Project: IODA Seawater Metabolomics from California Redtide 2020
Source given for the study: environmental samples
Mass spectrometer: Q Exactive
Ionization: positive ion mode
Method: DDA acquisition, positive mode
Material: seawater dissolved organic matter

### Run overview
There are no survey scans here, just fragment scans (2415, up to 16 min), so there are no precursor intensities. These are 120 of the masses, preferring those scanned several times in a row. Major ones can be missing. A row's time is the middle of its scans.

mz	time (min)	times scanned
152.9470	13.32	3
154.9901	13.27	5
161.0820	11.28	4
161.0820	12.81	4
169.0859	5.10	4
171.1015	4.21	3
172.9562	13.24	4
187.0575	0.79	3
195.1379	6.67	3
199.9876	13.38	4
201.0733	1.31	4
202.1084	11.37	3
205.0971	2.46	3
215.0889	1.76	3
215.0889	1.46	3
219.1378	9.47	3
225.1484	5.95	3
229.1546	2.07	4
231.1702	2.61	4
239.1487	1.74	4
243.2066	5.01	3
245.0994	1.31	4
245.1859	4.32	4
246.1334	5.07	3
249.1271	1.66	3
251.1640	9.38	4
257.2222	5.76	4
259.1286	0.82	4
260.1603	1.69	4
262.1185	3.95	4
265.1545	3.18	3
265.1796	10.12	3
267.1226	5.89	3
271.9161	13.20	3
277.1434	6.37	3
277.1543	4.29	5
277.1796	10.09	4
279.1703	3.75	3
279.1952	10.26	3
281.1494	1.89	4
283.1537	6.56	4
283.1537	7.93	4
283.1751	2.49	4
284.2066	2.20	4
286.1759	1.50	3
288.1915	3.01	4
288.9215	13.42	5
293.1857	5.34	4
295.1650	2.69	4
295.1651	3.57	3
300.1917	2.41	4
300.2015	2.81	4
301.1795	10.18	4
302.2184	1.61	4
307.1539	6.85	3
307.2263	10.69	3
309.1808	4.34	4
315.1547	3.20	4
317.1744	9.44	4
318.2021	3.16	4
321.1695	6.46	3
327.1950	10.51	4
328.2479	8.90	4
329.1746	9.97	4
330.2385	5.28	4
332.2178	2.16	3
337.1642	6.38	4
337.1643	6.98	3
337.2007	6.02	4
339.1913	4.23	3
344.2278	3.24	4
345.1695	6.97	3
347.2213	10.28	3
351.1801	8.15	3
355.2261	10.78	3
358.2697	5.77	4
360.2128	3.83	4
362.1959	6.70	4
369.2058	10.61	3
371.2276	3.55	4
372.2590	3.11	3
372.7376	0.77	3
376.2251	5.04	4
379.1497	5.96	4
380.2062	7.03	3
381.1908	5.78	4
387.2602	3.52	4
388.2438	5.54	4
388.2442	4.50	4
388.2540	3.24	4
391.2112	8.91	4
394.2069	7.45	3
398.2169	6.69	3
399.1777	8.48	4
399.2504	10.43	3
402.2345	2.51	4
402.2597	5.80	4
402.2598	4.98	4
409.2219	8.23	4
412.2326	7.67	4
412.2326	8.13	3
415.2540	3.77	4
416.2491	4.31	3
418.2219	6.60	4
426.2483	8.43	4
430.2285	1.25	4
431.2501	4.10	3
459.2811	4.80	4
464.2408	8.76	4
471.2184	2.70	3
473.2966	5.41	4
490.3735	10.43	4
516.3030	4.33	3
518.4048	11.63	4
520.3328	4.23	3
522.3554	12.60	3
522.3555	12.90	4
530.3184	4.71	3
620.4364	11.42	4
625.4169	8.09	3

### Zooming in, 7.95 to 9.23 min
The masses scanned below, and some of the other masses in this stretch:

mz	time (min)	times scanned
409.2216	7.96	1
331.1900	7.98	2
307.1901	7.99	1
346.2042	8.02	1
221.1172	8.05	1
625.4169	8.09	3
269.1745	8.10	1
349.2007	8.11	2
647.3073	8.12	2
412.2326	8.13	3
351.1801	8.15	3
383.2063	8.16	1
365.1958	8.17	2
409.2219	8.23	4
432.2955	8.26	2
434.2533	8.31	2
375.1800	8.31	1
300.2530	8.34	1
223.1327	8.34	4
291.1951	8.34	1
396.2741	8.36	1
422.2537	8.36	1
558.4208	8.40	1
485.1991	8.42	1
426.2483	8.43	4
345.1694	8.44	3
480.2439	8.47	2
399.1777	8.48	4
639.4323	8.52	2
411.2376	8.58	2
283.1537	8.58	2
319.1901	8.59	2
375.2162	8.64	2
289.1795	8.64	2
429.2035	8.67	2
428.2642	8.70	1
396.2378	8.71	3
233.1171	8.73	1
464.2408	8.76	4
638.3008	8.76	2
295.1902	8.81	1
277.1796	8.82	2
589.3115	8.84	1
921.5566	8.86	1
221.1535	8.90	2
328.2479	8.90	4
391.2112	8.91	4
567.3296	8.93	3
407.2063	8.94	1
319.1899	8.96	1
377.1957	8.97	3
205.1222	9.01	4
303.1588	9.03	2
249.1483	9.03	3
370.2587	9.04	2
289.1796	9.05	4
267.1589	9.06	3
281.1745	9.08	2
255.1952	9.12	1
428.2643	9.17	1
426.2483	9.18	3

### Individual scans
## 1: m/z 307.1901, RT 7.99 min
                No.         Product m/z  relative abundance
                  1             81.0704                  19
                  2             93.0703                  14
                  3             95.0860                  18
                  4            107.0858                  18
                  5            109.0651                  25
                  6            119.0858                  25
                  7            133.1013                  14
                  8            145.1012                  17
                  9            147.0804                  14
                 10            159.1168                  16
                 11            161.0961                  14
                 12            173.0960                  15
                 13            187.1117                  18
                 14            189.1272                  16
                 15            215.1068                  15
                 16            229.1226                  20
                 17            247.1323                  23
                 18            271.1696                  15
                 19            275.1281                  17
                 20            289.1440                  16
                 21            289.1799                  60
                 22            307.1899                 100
Ion formula C18H27O4+; adduct and structure open.
Fragment ions:
81.0704 C6H9+
93.0703 C7H9+
95.0860 C7H11+
107.0858 C8H11+
109.0651 C7H9O+
119.0858 C9H11+
147.0804 C10H11O+
159.1168 C12H15+
161.0961 C11H13O+
173.0960 C12H13O+
187.1117 C13H15O+
189.1272 C13H17O+
229.1226 C15H17O2+
247.1323 C15H19O3+
271.1696 C18H23O2+
289.1799 C18H25O3+
307.1899 C18H27O4+ precursor

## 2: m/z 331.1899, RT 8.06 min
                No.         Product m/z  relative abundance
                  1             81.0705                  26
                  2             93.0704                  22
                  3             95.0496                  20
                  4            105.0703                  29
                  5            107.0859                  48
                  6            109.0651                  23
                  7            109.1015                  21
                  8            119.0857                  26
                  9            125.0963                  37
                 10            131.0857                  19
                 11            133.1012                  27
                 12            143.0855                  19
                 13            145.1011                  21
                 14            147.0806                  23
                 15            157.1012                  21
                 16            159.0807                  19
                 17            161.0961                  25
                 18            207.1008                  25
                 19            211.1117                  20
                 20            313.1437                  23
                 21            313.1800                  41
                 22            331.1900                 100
Ion formula C20H27O4+; adduct and structure open.
Fragment ions:
81.0705 C6H9+
93.0704 C7H9+
95.0496 C6H7O+
105.0703 C8H9+
107.0859 C8H11+
109.0651 C7H9O+
109.1015 C8H13+
119.0857 C9H11+
125.0963 C8H13O+
143.0855 C11H11+
147.0806 C10H11O+
157.1012 C12H13+
159.0807 C11H11O+
161.0961 C11H13O+
207.1008 C12H15O3+
211.1117 C15H15O+
313.1800 C20H25O3+
331.1900 C20H27O4+ precursor

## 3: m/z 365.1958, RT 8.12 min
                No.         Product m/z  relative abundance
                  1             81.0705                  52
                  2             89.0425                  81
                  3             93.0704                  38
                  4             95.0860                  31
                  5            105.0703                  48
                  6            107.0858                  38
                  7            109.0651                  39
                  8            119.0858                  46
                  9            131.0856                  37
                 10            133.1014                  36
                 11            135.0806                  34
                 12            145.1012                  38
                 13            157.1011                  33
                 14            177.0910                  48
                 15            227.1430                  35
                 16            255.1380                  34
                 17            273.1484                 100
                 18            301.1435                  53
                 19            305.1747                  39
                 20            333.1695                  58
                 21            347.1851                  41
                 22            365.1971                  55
Ion formula C20H29O6+; adduct and structure open.
Fragment ions:
81.0705 C6H9+
93.0704 C7H9+
95.0860 C7H11+
105.0703 C8H9+
107.0858 C8H11+
109.0651 C7H9O+
119.0858 C9H11+
157.1011 C12H13+
177.0910 C11H13O2+
227.1430 C16H19O+
255.1380 C17H19O2+
273.1484 C17H21O3+
301.1435 C18H21O4+
305.1747 C18H25O4+
333.1695 C19H25O5+
347.1851 C20H27O5+
365.1971 C20H29O6+ precursor

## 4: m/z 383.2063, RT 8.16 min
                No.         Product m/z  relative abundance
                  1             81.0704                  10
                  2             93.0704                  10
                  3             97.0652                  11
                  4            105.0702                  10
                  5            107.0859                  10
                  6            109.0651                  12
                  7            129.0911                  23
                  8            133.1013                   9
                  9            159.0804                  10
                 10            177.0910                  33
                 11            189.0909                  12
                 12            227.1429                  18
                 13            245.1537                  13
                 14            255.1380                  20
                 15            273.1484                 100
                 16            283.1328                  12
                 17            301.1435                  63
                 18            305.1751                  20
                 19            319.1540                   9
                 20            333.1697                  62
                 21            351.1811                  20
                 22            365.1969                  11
Ion formula C20H31O7+; adduct and structure open.
Fragment ions:
81.0704 C6H9+
93.0704 C7H9+
97.0652 C6H9O+
105.0702 C8H9+
107.0859 C8H11+
109.0651 C7H9O+
129.0911 C7H13O2+
159.0804 C11H11O+
177.0910 C11H13O2+
189.0909 C12H13O2+
245.1537 C16H21O2+
255.1380 C17H19O2+
273.1484 C17H21O3+
283.1328 C18H19O3+
301.1435 C18H21O4+
305.1751 C18H25O4+
319.1540 C18H23O5+
333.1697 C19H25O5+
351.1811 C19H27O6+
365.1969 C20H29O6+

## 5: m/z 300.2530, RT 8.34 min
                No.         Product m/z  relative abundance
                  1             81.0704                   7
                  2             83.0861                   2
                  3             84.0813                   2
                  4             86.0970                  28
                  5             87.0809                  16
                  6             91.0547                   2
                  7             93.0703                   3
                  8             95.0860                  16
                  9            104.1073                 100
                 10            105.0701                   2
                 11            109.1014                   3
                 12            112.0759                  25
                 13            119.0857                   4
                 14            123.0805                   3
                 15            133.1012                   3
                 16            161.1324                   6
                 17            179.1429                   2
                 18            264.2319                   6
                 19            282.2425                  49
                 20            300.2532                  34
C17H34NO3+; most likely C17H33NO3 as [M+H]+. No structure assigned.
Fragment ions:
81.0704 C6H9+
86.0970 C5H12N+
87.0809 C5H11O+
95.0860 C7H11+
104.1073 C5H14NO+
112.0759 C6H10NO+
119.0857 C9H11+
161.1324 C12H17+
264.2319 C17H30NO+
282.2425 C17H32NO2+
300.2532 C17H34NO3+ precursor

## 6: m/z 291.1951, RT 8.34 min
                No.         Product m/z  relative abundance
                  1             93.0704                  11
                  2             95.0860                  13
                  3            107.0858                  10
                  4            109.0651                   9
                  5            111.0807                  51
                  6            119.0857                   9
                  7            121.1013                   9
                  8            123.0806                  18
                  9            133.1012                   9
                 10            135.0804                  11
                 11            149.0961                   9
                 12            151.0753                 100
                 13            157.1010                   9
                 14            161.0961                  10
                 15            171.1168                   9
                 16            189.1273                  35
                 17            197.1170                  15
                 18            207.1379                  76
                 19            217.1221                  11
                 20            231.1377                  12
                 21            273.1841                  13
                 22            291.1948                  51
Ion formula C18H27O3+; adduct and structure open.
Fragment ions:
93.0704 C7H9+
95.0860 C7H11+
107.0858 C8H11+
109.0651 C7H9O+
111.0807 C7H11O+
119.0857 C9H11+
123.0806 C8H11O+
149.0961 C10H13O+
151.0753 C9H11O2+
157.1010 C12H13+
161.0961 C11H13O+
171.1168 C13H15+
189.1273 C13H17O+
197.1170 C11H17O3+
207.1379 C13H19O2+
217.1221 C14H17O2+
231.1377 C15H19O2+
273.1841 C18H25O2+
291.1948 C18H27O3+ precursor

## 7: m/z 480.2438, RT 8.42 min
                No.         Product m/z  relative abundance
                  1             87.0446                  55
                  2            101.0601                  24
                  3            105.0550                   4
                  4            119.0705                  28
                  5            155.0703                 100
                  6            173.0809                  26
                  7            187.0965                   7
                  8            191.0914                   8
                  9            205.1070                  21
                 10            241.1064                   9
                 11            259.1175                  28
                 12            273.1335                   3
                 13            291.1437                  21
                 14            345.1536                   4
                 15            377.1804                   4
C21H38NO11+; most likely C21H34O11 as [M+NH4]+. No structure assigned.
Fragment ions:
87.0446 C4H7O2+
101.0601 C5H9O2+
105.0550 C4H9O3+
119.0705 C5H11O3+
155.0703 C8H11O3+
173.0809 C8H13O4+
187.0965 C9H15O4+
191.0914 C8H15O5+
205.1070 C9H17O5+
241.1064 C12H17O5+
259.1175 C12H19O6+
291.1437 C13H23O7+
377.1804 C17H29O9+
Candidates for C21H34O11 [M+NH4]+, with the chance of each:
0.18 COC(=O)CC(C)OC(=O)CC(C)OC(=O)CC(C)OC(=O)CC(C)OC(=O)CC(C)O (in silico)
0.82 none of these

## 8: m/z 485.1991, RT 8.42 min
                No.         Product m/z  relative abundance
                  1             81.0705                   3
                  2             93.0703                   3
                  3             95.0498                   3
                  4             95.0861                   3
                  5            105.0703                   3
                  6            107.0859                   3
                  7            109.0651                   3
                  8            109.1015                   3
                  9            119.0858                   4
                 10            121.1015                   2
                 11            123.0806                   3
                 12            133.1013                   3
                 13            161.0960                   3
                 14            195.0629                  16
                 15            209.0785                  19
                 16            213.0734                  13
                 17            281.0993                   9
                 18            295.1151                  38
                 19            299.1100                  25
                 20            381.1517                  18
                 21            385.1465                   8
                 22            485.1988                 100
Appears at about the same time as scan 7, and the two masses fit one molecule, C21H34O11, as [M+NH4]+ there and [M+Na]+ here. That would make the ion C21H34NaO11+.
Fragment ions:
81.0705 C6H9+
93.0703 C7H9+
95.0498 C6H7O+
95.0861 C7H11+
105.0703 C8H9+
107.0859 C8H11+
109.0651 C7H9O+
109.1015 C8H13+
119.0858 C9H11+
123.0806 C8H11O+
161.0960 C11H13O+
195.0629 C8H12NaO4+
209.0785 C9H14NaO4+
213.0734 C8H14NaO5+
281.0993 C12H18NaO6+
295.1151 C13H20NaO6+
299.1100 C12H20NaO7+
381.1517 C17H26NaO8+
385.1465 C16H26NaO9+
485.1988 C21H34NaO11+ precursor

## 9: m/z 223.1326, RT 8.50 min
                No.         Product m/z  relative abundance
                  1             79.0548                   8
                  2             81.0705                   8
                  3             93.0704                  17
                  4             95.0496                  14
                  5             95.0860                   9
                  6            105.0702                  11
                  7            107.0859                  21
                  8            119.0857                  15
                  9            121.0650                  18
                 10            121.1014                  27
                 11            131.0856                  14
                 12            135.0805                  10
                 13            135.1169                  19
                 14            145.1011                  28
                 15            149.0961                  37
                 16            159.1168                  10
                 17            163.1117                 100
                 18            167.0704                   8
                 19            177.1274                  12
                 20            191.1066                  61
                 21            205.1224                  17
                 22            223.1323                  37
Ion formula C13H19O3+; adduct and structure open.
Fragment ions:
79.0548 C6H7+
81.0705 C6H9+
93.0704 C7H9+
95.0496 C6H7O+
95.0860 C7H11+
105.0702 C8H9+
107.0859 C8H11+
119.0857 C9H11+
121.0650 C8H9O+
135.1169 C10H15+
149.0961 C10H13O+
159.1168 C12H15+
163.1117 C11H15O+
167.0704 C9H11O3+
177.1274 C12H17O+
191.1066 C12H15O2+
205.1224 C13H17O2+
223.1323 C13H19O3+ precursor

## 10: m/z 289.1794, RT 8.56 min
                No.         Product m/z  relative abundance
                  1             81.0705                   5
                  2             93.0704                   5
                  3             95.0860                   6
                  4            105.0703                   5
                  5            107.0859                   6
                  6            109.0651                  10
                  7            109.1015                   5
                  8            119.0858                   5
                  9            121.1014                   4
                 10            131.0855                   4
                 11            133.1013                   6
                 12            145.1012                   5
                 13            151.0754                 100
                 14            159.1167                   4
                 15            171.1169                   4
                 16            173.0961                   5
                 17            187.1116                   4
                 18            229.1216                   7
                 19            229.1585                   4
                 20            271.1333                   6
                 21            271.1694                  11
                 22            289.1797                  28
Ion formula C18H25O3+; adduct and structure open.
Fragment ions:
81.0705 C6H9+
93.0704 C7H9+
95.0860 C7H11+
105.0703 C8H9+
107.0859 C8H11+
109.0651 C7H9O+
109.1015 C8H13+
119.0858 C9H11+
151.0754 C9H11O2+
159.1167 C12H15+
171.1169 C13H15+
173.0961 C12H13O+
187.1116 C13H15O+
229.1216 C15H17O2+
229.1585 C16H21O+
271.1694 C18H23O2+
289.1797 C18H25O3+ precursor

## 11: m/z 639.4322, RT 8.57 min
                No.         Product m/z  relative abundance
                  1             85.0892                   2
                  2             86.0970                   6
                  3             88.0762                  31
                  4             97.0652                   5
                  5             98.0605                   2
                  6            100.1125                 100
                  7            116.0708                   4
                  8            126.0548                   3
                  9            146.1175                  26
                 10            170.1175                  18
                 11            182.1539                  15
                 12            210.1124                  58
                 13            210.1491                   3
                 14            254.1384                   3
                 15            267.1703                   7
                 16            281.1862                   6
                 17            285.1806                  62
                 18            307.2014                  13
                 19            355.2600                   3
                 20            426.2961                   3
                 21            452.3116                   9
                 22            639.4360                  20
C33H59N4O8+; most likely C33H58N4O8 as [M+H]+. No structure assigned. Class: Peptidomimetics.
Fragment ions:
86.0970 C5H12N+
88.0762 C4H10NO+
97.0652 C6H9O+
100.1125 C6H14N+
146.1175 C7H16NO2+
170.1175 C9H16NO2+
182.1539 C11H20NO+
210.1124 C11H16NO3+
267.1703 C14H23N2O3+
281.1862 C15H25N2O3+
285.1806 C14H25N2O4+
307.2014 C17H27N2O3+
452.3116 C24H42N3O5+
639.4360 C33H59N4O8+ precursor

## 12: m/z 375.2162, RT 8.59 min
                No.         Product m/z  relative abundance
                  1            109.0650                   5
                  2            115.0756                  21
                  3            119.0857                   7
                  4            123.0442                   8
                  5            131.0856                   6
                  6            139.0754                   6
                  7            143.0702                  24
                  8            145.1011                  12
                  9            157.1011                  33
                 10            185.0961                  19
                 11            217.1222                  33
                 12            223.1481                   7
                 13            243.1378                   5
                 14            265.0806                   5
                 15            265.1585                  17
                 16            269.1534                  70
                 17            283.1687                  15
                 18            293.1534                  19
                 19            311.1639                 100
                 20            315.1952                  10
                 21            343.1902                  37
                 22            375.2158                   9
Ion formula C22H31O5+; adduct and structure open.
Fragment ions:
109.0650 C7H9O+
115.0756 C6H11O2+
119.0857 C9H11+
123.0442 C7H7O2+
139.0754 C8H11O2+
143.0702 C7H11O3+
157.1011 C12H13+
185.0961 C13H13O+
217.1222 C14H17O2+
223.1481 C17H19+
243.1378 C16H19O2+
265.1585 C19H21O+
269.1534 C18H21O2+
283.1687 C19H23O2+
293.1534 C20H21O2+
311.1639 C20H23O3+
315.1952 C20H27O3+
343.1902 C21H27O4+
375.2158 C22H31O5+ precursor

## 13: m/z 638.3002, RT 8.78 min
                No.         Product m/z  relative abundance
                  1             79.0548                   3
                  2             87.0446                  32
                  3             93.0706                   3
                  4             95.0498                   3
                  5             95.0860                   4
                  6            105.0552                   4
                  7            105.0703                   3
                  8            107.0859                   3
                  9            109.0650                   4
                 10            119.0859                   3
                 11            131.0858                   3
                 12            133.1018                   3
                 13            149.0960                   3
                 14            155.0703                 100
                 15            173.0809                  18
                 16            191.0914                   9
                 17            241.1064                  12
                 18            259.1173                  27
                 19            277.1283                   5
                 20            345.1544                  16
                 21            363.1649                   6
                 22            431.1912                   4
Likely CC(O)CC(=O)OC(C)CC(=O)OC(C)CC(=O)OC(C)CC(=O)OC(C)CC(=O)OC(C)CC(=O)OC(C)CC(=O)O (C28H44O15, [M+NH4]+).
Fragment ions:
87.0446 C4H7O2+
105.0552 C4H9O3+
155.0703 C8H11O3+
173.0809 C8H13O4+
191.0914 C8H15O5+
241.1064 C12H17O5+
259.1173 C12H19O6+
277.1283 C12H21O7+
345.1544 C16H25O8+
363.1649 C16H27O9+
Candidates for C28H44O15 [M+NH4]+, with the chance of each:
0.73 CC(O)CC(=O)OC(C)CC(=O)OC(C)CC(=O)OC(C)CC(=O)OC(C)CC(=O)OC(C)CC(=O)OC(C)CC(=O)O
0.27 none of these

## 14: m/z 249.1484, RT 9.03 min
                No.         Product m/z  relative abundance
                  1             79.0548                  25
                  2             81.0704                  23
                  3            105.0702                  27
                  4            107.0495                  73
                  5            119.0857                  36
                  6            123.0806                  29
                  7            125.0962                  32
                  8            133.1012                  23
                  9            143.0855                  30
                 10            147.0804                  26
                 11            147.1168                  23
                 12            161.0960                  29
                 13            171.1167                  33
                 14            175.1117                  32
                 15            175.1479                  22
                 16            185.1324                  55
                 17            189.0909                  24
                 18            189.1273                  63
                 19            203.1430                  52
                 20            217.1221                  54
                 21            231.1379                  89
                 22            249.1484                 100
Ion formula C15H21O3+; adduct and structure open.
Fragment ions:
79.0548 C6H7+
81.0704 C6H9+
105.0702 C8H9+
107.0495 C7H7O+
119.0857 C9H11+
123.0806 C8H11O+
125.0962 C8H13O+
143.0855 C11H11+
147.0804 C10H11O+
147.1168 C11H15+
161.0960 C11H13O+
171.1167 C13H15+
175.1117 C12H15O+
175.1479 C13H19+
185.1324 C14H17+
189.0909 C12H13O2+
189.1273 C13H17O+
203.1430 C14H19O+
217.1221 C14H17O2+
231.1379 C15H19O2+
249.1484 C15H21O3+ precursor

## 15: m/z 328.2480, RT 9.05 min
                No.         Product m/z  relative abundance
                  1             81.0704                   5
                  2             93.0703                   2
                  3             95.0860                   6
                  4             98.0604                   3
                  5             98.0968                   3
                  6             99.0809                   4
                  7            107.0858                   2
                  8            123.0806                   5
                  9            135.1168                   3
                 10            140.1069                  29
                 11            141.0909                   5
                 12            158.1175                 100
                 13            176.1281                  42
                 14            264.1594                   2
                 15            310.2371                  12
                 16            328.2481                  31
[M+H]+ of C18H33NO4; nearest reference CC(C)CC1NC(=O)CCCCCCCC(C)OC(=O)CC1O, or a close isomer.
Fragment ions:
107.0858 C8H11+
123.0806 C8H11O+
135.1168 C10H15+
140.1069 C8H14NO+
158.1175 C8H16NO2+
176.1281 C8H18NO3+
310.2371 C18H32NO3+
328.2481 C18H34NO4+ precursor

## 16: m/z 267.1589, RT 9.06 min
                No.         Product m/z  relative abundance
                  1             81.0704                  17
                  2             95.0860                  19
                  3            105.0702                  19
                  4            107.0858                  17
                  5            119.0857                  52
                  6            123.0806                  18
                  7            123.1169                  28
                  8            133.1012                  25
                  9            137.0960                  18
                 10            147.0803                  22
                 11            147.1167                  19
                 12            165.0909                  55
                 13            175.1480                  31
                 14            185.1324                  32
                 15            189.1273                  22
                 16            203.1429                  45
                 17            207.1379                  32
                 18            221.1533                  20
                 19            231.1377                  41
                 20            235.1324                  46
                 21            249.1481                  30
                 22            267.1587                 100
Ion formula C15H23O4+; adduct and structure open.
Fragment ions:
81.0704 C6H9+
95.0860 C7H11+
105.0702 C8H9+
107.0858 C8H11+
119.0857 C9H11+
123.0806 C8H11O+
123.1169 C9H15+
137.0960 C9H13O+
147.0803 C10H11O+
147.1167 C11H15+
165.0909 C10H13O2+
175.1480 C13H19+
185.1324 C14H17+
189.1273 C13H17O+
203.1429 C14H19O+
207.1379 C13H19O2+
221.1533 C14H21O2+
231.1377 C15H19O2+
235.1324 C14H19O3+
249.1481 C15H21O3+
267.1587 C15H23O4+ precursor

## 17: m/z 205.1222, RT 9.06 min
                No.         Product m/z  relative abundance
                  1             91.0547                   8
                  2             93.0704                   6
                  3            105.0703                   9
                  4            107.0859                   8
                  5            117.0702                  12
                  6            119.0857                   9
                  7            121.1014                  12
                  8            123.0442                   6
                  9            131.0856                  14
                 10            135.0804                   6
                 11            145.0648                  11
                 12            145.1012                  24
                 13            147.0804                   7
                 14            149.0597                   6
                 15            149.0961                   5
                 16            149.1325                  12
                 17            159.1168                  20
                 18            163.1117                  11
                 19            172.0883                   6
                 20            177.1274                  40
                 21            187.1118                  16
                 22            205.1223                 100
Ion formula C13H17O2+; adduct and structure open.
Fragment ions:
91.0547 C7H7+
93.0704 C7H9+
105.0703 C8H9+
107.0859 C8H11+
117.0702 C9H9+
119.0857 C9H11+
123.0442 C7H7O2+
145.0648 C10H9O+
147.0804 C10H11O+
149.0597 C9H9O2+
149.0961 C10H13O+
149.1325 C11H17+
159.1168 C12H15+
163.1117 C11H15O+
172.0883 C12H12O+•
177.1274 C12H17O+
187.1118 C13H15O+
205.1223 C13H17O2+ precursor

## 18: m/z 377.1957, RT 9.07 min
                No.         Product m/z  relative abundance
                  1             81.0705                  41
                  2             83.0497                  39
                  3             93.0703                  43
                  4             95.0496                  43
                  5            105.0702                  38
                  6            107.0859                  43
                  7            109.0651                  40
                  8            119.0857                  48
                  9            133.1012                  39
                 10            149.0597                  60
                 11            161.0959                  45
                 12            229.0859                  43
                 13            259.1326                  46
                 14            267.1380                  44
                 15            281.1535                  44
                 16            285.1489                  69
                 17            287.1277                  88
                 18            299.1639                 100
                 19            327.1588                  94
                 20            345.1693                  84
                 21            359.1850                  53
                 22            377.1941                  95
Ion formula C21H29O6+; adduct and structure open.
Fragment ions:
81.0705 C6H9+
83.0497 C5H7O+
93.0703 C7H9+
95.0496 C6H7O+
105.0702 C8H9+
107.0859 C8H11+
109.0651 C7H9O+
119.0857 C9H11+
149.0597 C9H9O2+
161.0959 C11H13O+
229.0859 C14H13O3+
259.1326 C16H19O3+
267.1380 C18H19O2+
281.1535 C19H21O2+
285.1489 C18H21O3+
287.1277 C17H19O4+
299.1639 C19H23O3+
327.1588 C20H23O4+
345.1693 C20H25O5+
359.1850 C21H27O5+
377.1941 C21H29O6+ precursor

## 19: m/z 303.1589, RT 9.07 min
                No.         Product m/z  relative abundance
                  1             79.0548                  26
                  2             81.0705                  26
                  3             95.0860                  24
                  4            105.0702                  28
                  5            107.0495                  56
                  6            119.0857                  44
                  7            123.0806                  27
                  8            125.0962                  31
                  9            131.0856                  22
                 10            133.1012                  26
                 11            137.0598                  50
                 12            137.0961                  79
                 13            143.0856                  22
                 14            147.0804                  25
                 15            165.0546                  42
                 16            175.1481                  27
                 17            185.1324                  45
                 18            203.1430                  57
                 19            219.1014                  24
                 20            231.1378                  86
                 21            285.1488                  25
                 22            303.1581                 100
Ion formula C18H23O4+; adduct and structure open.
Fragment ions:
79.0548 C6H7+
81.0705 C6H9+
95.0860 C7H11+
105.0702 C8H9+
107.0495 C7H7O+
119.0857 C9H11+
123.0806 C8H11O+
125.0962 C8H13O+
137.0598 C8H9O2+
137.0961 C9H13O+
143.0856 C11H11+
147.0804 C10H11O+
165.0546 C9H9O3+
175.1481 C13H19+
185.1324 C14H17+
203.1430 C14H19O+
219.1014 C13H15O3+
231.1378 C15H19O2+
285.1488 C18H21O3+
303.1581 C18H23O4+ precursor

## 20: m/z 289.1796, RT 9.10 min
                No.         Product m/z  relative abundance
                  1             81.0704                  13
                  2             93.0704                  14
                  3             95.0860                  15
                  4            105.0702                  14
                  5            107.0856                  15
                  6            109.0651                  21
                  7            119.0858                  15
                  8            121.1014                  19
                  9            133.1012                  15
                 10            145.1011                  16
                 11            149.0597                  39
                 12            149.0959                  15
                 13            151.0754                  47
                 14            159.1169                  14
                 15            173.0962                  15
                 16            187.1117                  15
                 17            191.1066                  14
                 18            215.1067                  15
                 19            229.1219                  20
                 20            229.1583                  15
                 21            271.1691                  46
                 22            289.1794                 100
Ion formula C18H25O3+; adduct and structure open.
Fragment ions:
81.0704 C6H9+
93.0704 C7H9+
95.0860 C7H11+
105.0702 C8H9+
107.0856 C8H11+
109.0651 C7H9O+
119.0858 C9H11+
149.0597 C9H9O2+
149.0959 C10H13O+
151.0754 C9H11O2+
159.1169 C12H15+
173.0962 C12H13O+
187.1117 C13H15O+
191.1066 C12H15O2+
215.1067 C14H15O2+
229.1219 C15H17O2+
229.1583 C16H21O+
271.1691 C18H23O2+
289.1794 C18H25O3+ precursor

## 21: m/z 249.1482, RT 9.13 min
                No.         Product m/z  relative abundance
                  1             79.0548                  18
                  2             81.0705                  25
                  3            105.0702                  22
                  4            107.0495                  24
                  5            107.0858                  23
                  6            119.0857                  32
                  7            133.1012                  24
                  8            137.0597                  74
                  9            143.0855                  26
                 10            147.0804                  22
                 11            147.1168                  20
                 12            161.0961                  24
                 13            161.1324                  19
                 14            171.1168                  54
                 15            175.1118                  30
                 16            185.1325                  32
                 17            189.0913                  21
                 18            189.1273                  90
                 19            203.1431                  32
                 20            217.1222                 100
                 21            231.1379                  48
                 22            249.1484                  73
Ion formula C15H21O3+; adduct and structure open.
Fragment ions:
79.0548 C6H7+
81.0705 C6H9+
105.0702 C8H9+
107.0495 C7H7O+
107.0858 C8H11+
119.0857 C9H11+
137.0597 C8H9O2+
143.0855 C11H11+
147.0804 C10H11O+
147.1168 C11H15+
161.0961 C11H13O+
161.1324 C12H17+
171.1168 C13H15+
175.1118 C12H15O+
185.1325 C14H17+
189.0913 C12H13O2+
189.1273 C13H17O+
203.1431 C14H19O+
217.1222 C14H17O2+
231.1379 C15H19O2+
249.1484 C15H21O3+ precursor

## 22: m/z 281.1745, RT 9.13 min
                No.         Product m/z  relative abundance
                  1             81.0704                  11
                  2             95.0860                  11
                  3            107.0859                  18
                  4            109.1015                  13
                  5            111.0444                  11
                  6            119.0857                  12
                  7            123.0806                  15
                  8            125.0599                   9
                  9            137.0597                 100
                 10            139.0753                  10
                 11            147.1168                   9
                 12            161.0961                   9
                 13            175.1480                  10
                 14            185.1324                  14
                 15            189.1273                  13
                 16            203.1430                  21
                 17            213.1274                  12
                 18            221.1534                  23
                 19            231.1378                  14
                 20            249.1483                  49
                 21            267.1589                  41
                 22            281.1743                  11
C16H25O4+; most likely C16H24O4 as [M+H]+. No structure assigned.
Fragment ions:
81.0704 C6H9+
95.0860 C7H11+
107.0859 C8H11+
109.1015 C8H13+
111.0444 C6H7O2+
119.0857 C9H11+
123.0806 C8H11O+
125.0599 C7H9O2+
137.0597 C8H9O2+
139.0753 C8H11O2+
147.1168 C11H15+
161.0961 C11H13O+
175.1480 C13H19+
185.1324 C14H17+
189.1273 C13H17O+
203.1430 C14H19O+
213.1274 C15H17O+
221.1534 C14H21O2+
231.1378 C15H19O2+
249.1483 C15H21O3+
267.1589 C15H23O4+
281.1743 C16H25O4+ precursor

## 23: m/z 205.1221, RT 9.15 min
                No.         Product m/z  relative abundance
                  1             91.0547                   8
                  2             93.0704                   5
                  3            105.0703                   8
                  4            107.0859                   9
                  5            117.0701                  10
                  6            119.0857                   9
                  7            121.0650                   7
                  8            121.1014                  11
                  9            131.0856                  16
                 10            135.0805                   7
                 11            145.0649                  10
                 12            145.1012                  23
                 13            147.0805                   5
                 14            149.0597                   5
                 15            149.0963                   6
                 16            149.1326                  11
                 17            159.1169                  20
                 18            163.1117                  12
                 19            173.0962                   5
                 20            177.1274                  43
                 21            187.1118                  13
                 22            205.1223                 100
Ion formula C13H17O2+; adduct and structure open.
Fragment ions:
91.0547 C7H7+
93.0704 C7H9+
105.0703 C8H9+
107.0859 C8H11+
117.0701 C9H9+
119.0857 C9H11+
121.0650 C8H9O+
145.0649 C10H9O+
147.0805 C10H11O+
149.0597 C9H9O2+
149.0963 C10H13O+
149.1326 C11H17+
159.1169 C12H15+
163.1117 C11H15O+
173.0962 C12H13O+
177.1274 C12H17O+
187.1118 C13H15O+
205.1223 C13H17O2+ precursor

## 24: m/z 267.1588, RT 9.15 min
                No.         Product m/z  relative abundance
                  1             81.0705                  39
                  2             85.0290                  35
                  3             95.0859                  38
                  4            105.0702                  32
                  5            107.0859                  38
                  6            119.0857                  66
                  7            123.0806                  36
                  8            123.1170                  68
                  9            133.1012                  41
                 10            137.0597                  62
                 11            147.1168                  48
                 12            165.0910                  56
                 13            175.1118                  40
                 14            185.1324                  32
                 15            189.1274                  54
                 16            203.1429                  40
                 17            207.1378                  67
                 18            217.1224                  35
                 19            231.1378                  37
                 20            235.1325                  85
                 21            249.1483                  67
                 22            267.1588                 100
Ion formula C15H23O4+; adduct and structure open.
Fragment ions:
81.0705 C6H9+
85.0290 C4H5O2+
95.0859 C7H11+
105.0702 C8H9+
107.0859 C8H11+
119.0857 C9H11+
123.0806 C8H11O+
123.1170 C9H15+
137.0597 C8H9O2+
147.1168 C11H15+
165.0910 C10H13O2+
175.1118 C12H15O+
185.1324 C14H17+
189.1274 C13H17O+
203.1429 C14H19O+
207.1378 C13H19O2+
217.1224 C14H17O2+
231.1378 C15H19O2+
235.1325 C14H19O3+
249.1483 C15H21O3+
267.1588 C15H23O4+ precursor

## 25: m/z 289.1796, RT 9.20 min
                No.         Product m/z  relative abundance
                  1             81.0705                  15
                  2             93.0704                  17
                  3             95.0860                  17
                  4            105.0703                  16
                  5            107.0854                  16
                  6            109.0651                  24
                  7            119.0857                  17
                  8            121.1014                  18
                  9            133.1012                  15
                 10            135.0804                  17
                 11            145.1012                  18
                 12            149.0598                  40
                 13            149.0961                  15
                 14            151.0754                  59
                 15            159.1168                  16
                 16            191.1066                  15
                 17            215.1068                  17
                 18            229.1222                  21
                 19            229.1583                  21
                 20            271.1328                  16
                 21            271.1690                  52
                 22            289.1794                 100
Ion formula C18H25O3+; adduct and structure open.
Fragment ions:
81.0705 C6H9+
93.0704 C7H9+
95.0860 C7H11+
105.0703 C8H9+
107.0854 C8H11+
109.0651 C7H9O+
119.0857 C9H11+
149.0598 C9H9O2+
149.0961 C10H13O+
151.0754 C9H11O2+
159.1168 C12H15+
191.1066 C12H15O2+
215.1068 C14H15O2+
229.1222 C15H17O2+
229.1583 C16H21O+
271.1690 C18H23O2+
289.1794 C18H25O3+ precursor

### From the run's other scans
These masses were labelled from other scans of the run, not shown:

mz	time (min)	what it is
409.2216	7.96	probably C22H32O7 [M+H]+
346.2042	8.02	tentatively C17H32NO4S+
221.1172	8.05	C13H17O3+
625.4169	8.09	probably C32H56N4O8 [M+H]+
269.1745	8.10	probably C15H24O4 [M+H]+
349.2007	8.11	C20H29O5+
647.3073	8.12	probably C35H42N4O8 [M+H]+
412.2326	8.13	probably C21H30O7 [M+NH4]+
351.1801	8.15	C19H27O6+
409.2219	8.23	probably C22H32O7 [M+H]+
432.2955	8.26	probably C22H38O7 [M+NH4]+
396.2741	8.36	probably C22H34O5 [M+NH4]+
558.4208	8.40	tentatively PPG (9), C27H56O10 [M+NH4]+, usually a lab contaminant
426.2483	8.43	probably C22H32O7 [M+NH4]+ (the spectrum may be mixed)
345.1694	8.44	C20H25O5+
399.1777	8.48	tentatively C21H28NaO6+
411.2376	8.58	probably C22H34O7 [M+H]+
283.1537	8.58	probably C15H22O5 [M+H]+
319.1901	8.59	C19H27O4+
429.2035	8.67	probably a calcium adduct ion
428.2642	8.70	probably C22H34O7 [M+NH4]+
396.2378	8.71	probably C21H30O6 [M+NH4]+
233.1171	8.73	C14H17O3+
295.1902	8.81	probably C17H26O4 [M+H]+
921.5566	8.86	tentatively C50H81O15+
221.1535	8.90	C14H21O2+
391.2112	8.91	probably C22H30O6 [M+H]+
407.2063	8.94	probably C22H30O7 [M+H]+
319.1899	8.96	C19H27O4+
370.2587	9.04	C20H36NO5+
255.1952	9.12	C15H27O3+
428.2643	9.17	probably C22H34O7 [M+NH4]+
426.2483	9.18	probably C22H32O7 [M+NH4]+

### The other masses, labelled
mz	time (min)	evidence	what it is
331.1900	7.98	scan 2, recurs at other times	C20H27O4+ (perhaps background, or a peak's tail)
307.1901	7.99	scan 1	C18H27O4+
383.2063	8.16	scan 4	C20H31O7+
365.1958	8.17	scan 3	C20H29O6+
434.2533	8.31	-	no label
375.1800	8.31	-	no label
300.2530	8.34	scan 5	probably C17H33NO3 [M+H]+
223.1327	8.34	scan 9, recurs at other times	C13H19O3+ (perhaps background, or a peak's tail)
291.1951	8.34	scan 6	C18H27O3+
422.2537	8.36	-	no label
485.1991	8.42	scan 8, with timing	probably [M+Na]+ of the molecule that gives 480.2439 (C21H34O11)
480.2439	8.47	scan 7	probably C21H34O11 [M+NH4]+
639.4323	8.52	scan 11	probably C33H58N4O8 [M+H]+
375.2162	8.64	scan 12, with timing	probably [M+H-2H2O]+ of the molecule that gives 411.2376 (C22H34O7)
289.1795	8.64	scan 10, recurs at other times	C18H25O3+ (perhaps background, or a peak's tail)
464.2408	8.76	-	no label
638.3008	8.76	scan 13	likely CC(O)CC(=O)OC(C)CC(=O)OC(C)CC(=O)OC(C)CC(=O)OC(C)CC(=O)OC(C)CC(=O)OC(C)CC(=O)O, C28H44O15 [M+NH4]+, usually a lab contaminant
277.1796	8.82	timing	probably [M+H-H2O]+ of the molecule that gives 295.1902 (C17H26O4)
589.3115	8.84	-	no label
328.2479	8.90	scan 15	tentatively CC(C)CC1NC(=O)CCCCCCCC(C)OC(=O)CC1O or an isomer, C18H33NO4 [M+H]+
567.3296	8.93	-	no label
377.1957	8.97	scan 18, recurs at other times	C21H29O6+ (perhaps background, or a peak's tail)
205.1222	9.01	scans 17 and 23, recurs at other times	C13H17O2+ (perhaps background, or a peak's tail)
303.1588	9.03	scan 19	C18H23O4+
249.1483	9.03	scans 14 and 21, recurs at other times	C15H21O3+ (perhaps background, or a peak's tail)
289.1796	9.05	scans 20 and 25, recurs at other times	C18H25O3+ (perhaps background, or a peak's tail)
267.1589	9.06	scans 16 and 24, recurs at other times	C15H23O4+ (perhaps background, or a peak's tail)
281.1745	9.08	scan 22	probably C16H24O4 [M+H]+

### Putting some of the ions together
- At 8.47 min, 2 masses probably come from one molecule, C21H34O11: 480.2439 [M+NH4]+ and 485.1991 [M+Na]+.
- At 8.58 min, 2 masses probably come from one molecule, C22H34O7: 411.2376 [M+H]+ and 375.2162 [M+H-2H2O]+.
- At 8.81 min, 2 masses probably come from one molecule, C17H26O4: 295.1902 [M+H]+ and 277.1796 [M+H-H2O]+.